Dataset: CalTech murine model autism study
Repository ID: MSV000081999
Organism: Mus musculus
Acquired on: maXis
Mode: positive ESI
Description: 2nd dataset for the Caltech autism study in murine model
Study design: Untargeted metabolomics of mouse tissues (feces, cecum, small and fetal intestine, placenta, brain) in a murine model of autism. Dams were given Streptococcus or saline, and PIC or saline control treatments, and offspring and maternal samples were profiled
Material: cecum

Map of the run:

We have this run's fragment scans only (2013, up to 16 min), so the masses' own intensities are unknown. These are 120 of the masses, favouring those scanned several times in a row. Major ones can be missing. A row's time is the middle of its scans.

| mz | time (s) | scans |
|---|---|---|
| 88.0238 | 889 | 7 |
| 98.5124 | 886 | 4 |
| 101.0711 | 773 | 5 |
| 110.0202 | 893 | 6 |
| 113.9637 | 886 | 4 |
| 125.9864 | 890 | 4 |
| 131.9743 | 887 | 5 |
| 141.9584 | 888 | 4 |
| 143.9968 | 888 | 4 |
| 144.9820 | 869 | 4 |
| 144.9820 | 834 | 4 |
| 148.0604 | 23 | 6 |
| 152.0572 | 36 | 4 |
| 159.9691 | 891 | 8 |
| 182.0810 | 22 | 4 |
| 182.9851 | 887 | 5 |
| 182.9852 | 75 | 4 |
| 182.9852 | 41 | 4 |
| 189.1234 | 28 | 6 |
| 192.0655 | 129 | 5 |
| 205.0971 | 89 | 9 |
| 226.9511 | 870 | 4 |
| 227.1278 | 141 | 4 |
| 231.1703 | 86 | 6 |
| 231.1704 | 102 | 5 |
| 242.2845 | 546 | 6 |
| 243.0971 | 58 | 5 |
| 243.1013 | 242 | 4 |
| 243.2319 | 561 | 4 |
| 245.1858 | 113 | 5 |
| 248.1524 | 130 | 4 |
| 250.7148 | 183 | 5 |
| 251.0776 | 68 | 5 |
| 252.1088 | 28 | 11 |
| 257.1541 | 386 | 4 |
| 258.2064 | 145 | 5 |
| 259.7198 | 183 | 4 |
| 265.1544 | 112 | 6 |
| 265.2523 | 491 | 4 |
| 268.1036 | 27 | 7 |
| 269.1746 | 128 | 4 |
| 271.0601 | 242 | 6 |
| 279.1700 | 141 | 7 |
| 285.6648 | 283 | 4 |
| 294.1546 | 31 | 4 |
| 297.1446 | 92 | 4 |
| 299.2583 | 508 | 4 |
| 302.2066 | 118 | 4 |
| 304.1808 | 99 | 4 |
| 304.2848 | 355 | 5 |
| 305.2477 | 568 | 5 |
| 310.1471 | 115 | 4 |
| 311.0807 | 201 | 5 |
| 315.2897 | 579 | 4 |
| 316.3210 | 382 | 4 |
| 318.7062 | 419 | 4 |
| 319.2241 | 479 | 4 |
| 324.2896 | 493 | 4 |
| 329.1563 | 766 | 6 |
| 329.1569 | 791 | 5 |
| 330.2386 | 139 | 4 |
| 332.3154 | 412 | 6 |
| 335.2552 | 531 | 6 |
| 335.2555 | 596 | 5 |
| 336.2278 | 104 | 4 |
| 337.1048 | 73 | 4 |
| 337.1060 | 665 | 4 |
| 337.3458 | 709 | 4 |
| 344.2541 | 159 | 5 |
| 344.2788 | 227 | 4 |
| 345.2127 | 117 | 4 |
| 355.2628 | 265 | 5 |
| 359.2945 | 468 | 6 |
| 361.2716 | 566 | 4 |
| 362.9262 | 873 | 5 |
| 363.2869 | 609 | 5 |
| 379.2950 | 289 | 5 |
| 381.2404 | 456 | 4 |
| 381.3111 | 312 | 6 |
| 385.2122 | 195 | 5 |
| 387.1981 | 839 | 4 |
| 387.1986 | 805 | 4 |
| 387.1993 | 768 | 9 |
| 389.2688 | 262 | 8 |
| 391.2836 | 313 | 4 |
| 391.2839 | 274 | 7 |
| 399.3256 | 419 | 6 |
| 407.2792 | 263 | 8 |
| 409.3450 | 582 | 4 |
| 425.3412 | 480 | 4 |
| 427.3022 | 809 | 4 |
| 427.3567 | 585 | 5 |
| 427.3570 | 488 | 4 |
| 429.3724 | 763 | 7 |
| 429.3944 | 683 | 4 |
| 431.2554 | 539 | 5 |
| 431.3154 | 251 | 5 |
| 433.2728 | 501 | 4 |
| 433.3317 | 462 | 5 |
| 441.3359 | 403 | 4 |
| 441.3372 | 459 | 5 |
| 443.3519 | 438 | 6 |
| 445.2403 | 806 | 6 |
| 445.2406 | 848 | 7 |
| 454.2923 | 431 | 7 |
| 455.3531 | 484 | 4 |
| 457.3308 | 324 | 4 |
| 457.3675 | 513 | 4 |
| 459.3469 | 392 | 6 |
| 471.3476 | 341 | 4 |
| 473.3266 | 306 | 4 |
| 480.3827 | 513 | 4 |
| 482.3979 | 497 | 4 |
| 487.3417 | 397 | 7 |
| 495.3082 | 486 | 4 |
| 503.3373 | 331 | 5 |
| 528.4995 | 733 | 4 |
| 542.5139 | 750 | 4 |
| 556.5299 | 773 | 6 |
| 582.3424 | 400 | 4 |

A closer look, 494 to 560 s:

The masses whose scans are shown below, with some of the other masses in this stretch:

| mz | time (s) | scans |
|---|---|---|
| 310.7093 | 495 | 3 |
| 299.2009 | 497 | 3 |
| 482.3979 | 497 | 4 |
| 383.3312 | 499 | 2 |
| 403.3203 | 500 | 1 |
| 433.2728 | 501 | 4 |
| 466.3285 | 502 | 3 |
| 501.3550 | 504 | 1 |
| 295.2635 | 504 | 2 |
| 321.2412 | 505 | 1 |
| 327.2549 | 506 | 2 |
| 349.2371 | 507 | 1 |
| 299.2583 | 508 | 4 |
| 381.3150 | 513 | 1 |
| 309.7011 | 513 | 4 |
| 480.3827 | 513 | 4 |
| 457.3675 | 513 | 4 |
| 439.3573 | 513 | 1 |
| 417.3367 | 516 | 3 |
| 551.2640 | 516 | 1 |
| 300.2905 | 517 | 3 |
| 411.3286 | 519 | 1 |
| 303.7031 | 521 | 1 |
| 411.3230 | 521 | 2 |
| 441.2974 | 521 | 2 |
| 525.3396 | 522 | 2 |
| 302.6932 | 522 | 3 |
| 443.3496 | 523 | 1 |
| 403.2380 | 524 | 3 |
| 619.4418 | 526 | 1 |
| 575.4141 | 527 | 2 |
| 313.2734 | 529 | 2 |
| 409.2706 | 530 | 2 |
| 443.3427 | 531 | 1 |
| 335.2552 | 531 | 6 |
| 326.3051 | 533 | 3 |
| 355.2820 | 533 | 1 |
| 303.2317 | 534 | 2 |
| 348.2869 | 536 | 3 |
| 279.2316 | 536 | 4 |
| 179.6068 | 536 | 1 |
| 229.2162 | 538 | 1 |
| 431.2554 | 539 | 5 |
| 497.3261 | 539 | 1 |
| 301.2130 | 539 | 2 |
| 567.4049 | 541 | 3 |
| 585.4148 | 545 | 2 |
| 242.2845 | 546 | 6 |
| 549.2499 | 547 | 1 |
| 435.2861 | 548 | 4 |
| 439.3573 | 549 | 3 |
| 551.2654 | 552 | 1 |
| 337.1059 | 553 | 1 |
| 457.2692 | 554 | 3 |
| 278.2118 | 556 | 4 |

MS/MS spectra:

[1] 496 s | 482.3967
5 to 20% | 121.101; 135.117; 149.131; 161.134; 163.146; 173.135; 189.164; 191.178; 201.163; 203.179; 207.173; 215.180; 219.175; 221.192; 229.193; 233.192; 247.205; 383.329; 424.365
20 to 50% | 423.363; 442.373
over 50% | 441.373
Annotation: Ion formula probably C32H52NO2+. Another ion of the same compound would help confirm this.
Fragment ions:
121.101 C9H13+
135.117 C10H15+
149.131 C11H17+
163.146 C12H19+
189.164 C14H21+
191.178 C14H23+
201.163 C15H21+
203.179 C15H23+
207.173 C14H23O+
215.180 C16H23+
219.175 C15H23O+
229.193 C17H25+
247.205 C17H27O+
383.329 C27H43O+
423.363 C30H47O+
441.373 C30H49O2+

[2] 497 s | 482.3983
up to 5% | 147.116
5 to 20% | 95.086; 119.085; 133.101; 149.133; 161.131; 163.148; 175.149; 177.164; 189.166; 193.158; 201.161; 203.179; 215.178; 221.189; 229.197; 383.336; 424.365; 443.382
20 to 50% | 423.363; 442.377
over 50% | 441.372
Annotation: Ion formula C32H52NO2+; adduct and structure open. Another ion of the same compound would help confirm this.
Fragment ions:
95.086 C7H11+
119.085 C9H11+
133.101 C10H13+
147.116 C11H15+
149.133 C11H17+
163.148 C12H19+
175.149 C13H19+
177.164 C13H21+
193.158 C13H21O+
203.179 C15H23+
215.178 C16H23+
221.189 C15H25O+
423.363 C30H47O+
441.372 C30H49O2+

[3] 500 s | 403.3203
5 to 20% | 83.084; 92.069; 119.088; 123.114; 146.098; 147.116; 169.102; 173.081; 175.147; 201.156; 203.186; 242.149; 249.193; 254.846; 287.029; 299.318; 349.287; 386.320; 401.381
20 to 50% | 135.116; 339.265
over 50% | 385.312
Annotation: Ion formula C26H43O3+; adduct and structure open.
Fragment ions:
83.084 C6H11+
135.116 C10H15+
147.116 C11H15+
169.102 C13H13+
175.147 C13H19+
349.287 C26H37+
385.312 C26H41O2+

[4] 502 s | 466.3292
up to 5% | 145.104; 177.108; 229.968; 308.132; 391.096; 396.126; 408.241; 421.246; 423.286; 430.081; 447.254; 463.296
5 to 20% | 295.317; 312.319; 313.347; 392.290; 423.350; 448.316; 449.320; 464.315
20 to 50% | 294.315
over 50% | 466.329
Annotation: Ion formula C23H49NO6P+; adduct and structure open.
Fragment ions:
294.315 C20H40N+
313.347 C21H45O+
392.290 C20H43NO4P+
423.286 C21H44O6P+
448.316 C23H47NO5P+
466.329 C23H49NO6P+ precursor

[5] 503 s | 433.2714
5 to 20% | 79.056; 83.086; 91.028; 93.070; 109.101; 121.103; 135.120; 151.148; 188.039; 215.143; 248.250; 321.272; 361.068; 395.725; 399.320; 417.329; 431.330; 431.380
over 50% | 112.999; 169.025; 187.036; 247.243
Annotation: Ion formula probably C22H42O6P+.
Fragment ions:
83.086 C6H11+
93.070 C7H9+
109.101 C8H13+
112.999 CH6O4P+
151.148 C11H19+
169.025 C4H10O5P+
187.036 C4H12O6P+
215.143 C15H19O+
247.243 C18H31+
Ranked candidates for C22H41O6P [M+H]+:
CCCCCC=CCC=CCCCCCCC=COCC(O)COP(=O)(O)OC (in silico), p=0.14
CCCCCCCCC=CCCCCCCCC(=O)OCC1COP(=O)(OC)O1, p=0.04
not listed, p=0.82

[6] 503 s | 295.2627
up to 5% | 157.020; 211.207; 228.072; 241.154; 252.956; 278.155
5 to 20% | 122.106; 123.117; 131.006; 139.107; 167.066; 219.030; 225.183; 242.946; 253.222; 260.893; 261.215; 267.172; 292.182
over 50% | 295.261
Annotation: Ion formula probably C19H35O2+. A better scan would help confirm this.

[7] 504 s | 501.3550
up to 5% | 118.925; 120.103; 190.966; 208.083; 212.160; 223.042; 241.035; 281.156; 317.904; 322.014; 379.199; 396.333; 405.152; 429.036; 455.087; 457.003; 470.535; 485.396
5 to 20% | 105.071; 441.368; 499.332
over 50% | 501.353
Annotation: Small ions: 120.103 C5H14NO2+, 105.071 C8H9+.

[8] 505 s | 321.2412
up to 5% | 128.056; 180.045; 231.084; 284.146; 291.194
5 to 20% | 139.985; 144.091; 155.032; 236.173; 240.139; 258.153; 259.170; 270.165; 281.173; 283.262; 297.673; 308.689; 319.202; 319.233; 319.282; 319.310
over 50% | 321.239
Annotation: Ion formula probably C18H34NaO3+. A better scan would help confirm this.

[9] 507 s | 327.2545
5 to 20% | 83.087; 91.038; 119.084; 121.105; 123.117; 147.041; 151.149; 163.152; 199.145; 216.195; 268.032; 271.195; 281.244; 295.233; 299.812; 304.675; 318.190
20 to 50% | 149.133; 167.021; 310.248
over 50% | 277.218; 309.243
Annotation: Ion formula probably C19H35O4+.

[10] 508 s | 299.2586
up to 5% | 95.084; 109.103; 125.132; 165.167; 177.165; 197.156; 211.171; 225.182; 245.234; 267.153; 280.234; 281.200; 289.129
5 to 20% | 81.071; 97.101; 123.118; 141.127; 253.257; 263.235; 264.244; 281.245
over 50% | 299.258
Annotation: Ion formula C18H35O3+; adduct and structure open.
Fragment ions:
81.071 C6H9+
95.084 C7H11+
97.101 C7H13+
123.118 C9H15+
125.132 C9H17+
141.127 C9H17O+
263.235 C18H31O+
281.245 C18H33O2+
299.258 C18H35O3+ precursor
Ranked candidates for C18H34O3 [M+H]+:
FA 18:1+1O, CCCCCCCCC1OC1CCCCCCCC(=O)O, p=0.07
10-Oxooctadecanoic acid, CCCCCCCCC(=O)CCCCCCCCC(=O)O, p=0.04
not listed, p=0.89

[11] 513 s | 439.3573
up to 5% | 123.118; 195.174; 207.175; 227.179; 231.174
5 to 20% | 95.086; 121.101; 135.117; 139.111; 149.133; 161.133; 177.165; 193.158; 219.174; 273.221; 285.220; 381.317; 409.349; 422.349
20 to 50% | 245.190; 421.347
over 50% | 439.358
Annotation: Ion formula C30H47O2+; adduct and structure open.
Fragment ions:
95.086 C7H11+
121.101 C9H13+
123.118 C9H15+
135.117 C10H15+
139.111 C9H15O+
149.133 C11H17+
161.133 C12H17+
177.165 C13H21+
193.158 C13H21O+
195.174 C13H23O+
207.175 C14H23O+
219.174 C15H23O+
227.179 C17H23+
231.174 C16H23O+
245.190 C17H25O+
273.221 C19H29O+
285.220 C20H29O+
381.317 C27H41O+
409.349 C29H45O+
421.347 C30H45O+
439.358 C30H47O2+ precursor

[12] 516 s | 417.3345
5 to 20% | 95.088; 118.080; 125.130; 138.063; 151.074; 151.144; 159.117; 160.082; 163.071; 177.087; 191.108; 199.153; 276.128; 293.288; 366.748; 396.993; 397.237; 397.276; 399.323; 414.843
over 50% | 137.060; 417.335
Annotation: Ion formula probably C27H45O3+.
Fragment ions:
137.060 C8H9O2+
151.074 C9H11O2+
159.117 C12H15+
399.323 C27H43O2+
417.335 C27H45O3+ precursor

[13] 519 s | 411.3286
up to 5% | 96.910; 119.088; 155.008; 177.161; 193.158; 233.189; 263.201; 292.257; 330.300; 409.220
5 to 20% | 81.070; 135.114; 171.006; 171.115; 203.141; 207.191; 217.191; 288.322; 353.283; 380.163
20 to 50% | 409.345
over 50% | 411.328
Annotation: Ion formula probably C28H43O2+. A better scan would help confirm this.

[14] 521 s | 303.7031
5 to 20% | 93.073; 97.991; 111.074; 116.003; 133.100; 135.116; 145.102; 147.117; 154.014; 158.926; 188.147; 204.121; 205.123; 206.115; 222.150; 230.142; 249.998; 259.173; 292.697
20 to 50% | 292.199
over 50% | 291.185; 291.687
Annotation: Unassigned.

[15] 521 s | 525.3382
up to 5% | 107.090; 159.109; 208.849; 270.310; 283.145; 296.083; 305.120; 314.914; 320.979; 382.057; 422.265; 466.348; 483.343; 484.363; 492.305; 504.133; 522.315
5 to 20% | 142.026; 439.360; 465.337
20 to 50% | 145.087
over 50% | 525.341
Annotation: Ion formula probably C27H50NaO8+. Another ion of the same compound would help confirm this.

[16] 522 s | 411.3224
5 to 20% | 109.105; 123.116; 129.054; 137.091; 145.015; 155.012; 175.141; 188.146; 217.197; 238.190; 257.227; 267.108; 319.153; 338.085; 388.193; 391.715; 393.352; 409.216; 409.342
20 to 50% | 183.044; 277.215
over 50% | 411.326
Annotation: Ion formula probably C28H43O2+. A better scan would help confirm this.

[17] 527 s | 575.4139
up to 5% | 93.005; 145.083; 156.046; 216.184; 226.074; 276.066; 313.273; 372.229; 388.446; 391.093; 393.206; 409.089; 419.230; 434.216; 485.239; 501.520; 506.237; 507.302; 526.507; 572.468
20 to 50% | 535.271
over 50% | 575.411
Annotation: Unknown.

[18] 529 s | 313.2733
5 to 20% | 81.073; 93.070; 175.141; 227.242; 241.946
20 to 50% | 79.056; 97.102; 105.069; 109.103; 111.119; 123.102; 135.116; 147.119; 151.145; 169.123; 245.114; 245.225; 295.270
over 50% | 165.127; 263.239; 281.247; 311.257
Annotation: Mass differences fit CH4O to 281.247. Small ions: 169.123 C10H17O2+, 97.102 C7H13+, 93.070 C7H9+.

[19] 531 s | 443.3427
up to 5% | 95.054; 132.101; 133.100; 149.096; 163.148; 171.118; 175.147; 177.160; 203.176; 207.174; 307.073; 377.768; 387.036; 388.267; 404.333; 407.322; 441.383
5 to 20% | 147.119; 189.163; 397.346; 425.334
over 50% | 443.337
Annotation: Mass differences fit H2O to 425.334, 2 H2O to 407.322. Small ions: 171.118 C13H15+, 163.148 C12H19+.

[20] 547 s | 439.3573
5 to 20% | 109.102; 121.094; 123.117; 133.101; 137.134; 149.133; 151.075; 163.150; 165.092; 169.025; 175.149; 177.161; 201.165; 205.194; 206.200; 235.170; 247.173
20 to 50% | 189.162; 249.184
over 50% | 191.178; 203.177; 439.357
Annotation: Ion formula C30H47O2+; adduct and structure open.
Fragment ions:
109.102 C8H13+
123.117 C9H15+
133.101 C10H13+
149.133 C11H17+
151.075 C9H11O2+
165.092 C10H13O2+
175.149 C13H19+
189.162 C14H21+
191.178 C14H23+
205.194 C15H25+
235.170 C15H23O2+
249.184 C16H25O2+
439.357 C30H47O2+ precursor

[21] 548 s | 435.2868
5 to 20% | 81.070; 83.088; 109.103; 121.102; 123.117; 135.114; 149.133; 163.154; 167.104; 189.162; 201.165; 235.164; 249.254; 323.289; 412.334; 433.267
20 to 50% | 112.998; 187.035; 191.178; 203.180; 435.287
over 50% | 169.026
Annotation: Ion formula probably C22H44O6P+.
Fragment ions:
81.070 C6H9+
112.998 CH6O4P+
121.102 C9H13+
123.117 C9H15+
149.133 C11H17+
169.026 C4H10O5P+
187.035 C4H12O6P+
191.178 C14H23+
201.165 C15H21+
203.180 C15H23+
435.287 C22H44O6P+ precursor
Ranked candidates for C22H43O6P [M+H]+:
CCCCCC=CCC=CCCCCCCCCOCC(O)COP(=O)(O)OC (in silico), p=0.17
not listed, p=0.83

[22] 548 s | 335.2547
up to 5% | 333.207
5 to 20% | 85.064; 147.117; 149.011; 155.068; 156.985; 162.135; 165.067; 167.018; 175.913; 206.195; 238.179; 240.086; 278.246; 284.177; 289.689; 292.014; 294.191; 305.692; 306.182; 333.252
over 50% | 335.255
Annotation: Ion formula probably C19H36NaO3+. Another ion of the same compound would help confirm this.

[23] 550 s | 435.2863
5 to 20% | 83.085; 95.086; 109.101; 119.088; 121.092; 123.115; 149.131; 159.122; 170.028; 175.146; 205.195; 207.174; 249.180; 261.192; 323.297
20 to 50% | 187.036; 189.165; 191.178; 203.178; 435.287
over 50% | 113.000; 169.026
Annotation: Ion formula probably C22H44O6P+.
Fragment ions:
83.085 C6H11+
95.086 C7H11+
109.101 C8H13+
113.000 CH6O4P+
123.115 C9H15+
149.131 C11H17+
169.026 C4H10O5P+
187.036 C4H12O6P+
189.165 C14H21+
191.178 C14H23+
203.178 C15H23+
205.195 C15H25+
207.174 C14H23O+
435.287 C22H44O6P+ precursor
Ranked candidates for C22H43O6P [M+H]+:
CCCCCC=CCC=CCCCCCCCCOCC(O)COP(=O)(O)OC (in silico), p=0.17
not listed, p=0.83

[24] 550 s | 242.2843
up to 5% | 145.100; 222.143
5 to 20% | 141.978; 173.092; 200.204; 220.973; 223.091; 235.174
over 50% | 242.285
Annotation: Ion formula probably C16H36N+.

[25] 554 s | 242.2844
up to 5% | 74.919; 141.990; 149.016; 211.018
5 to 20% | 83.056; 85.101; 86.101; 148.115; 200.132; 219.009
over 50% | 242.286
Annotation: Ion formula C16H36N+; adduct and structure open.

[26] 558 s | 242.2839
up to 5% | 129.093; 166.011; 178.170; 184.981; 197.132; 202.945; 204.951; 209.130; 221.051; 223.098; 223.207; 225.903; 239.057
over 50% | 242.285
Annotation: Ion formula probably C16H36N+.

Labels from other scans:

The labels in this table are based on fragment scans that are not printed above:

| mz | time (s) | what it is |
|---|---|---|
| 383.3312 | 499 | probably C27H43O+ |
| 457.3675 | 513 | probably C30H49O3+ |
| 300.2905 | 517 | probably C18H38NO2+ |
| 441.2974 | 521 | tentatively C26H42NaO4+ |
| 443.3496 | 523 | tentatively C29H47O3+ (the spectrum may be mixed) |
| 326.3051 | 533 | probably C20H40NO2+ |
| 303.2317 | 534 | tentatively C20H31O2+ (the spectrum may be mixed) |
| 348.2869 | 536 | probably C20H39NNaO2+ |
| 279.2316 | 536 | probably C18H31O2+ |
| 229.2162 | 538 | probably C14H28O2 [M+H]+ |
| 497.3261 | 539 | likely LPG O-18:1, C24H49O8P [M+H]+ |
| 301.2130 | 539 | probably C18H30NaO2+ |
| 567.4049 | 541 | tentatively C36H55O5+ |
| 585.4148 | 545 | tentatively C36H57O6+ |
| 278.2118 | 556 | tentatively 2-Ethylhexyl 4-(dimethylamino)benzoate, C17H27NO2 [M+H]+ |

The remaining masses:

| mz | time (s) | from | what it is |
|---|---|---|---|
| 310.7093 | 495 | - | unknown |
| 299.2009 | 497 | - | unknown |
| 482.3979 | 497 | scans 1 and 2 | tentatively C32H52NO2+ |
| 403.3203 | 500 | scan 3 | C26H43O3+ |
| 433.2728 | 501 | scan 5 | tentatively C22H42O6P+ |
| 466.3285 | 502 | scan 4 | C23H49NO6P+ |
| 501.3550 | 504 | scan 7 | unknown |
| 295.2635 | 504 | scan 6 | tentatively C19H35O2+ |
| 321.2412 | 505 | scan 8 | tentatively C18H34NaO3+ |
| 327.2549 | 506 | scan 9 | tentatively C19H35O4+ |
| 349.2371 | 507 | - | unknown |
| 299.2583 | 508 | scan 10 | C18H35O3+ |
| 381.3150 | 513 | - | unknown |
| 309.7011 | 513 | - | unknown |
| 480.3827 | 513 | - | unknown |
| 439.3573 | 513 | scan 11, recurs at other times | C30H47O2+ (perhaps background, or a peak's tail) |
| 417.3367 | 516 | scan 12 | tentatively C27H45O3+ |
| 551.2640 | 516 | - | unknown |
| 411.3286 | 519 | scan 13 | tentatively C28H43O2+ |
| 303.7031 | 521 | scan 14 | unknown |
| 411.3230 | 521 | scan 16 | tentatively C28H43O2+ |
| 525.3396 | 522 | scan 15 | tentatively C27H50NaO8+ |
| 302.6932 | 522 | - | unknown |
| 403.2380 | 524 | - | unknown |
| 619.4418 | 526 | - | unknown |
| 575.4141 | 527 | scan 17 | unknown |
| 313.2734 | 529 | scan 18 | unknown |
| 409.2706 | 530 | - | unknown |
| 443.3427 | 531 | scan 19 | unknown |
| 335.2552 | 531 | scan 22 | tentatively C19H36NaO3+ |
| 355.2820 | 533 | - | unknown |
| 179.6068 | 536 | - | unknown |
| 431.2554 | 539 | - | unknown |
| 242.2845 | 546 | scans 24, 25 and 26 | tentatively C16H36N+ |
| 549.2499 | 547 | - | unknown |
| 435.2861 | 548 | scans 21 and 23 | tentatively C22H44O6P+ |
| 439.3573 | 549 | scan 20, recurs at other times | C30H47O2+ (perhaps background, or a peak's tail) |
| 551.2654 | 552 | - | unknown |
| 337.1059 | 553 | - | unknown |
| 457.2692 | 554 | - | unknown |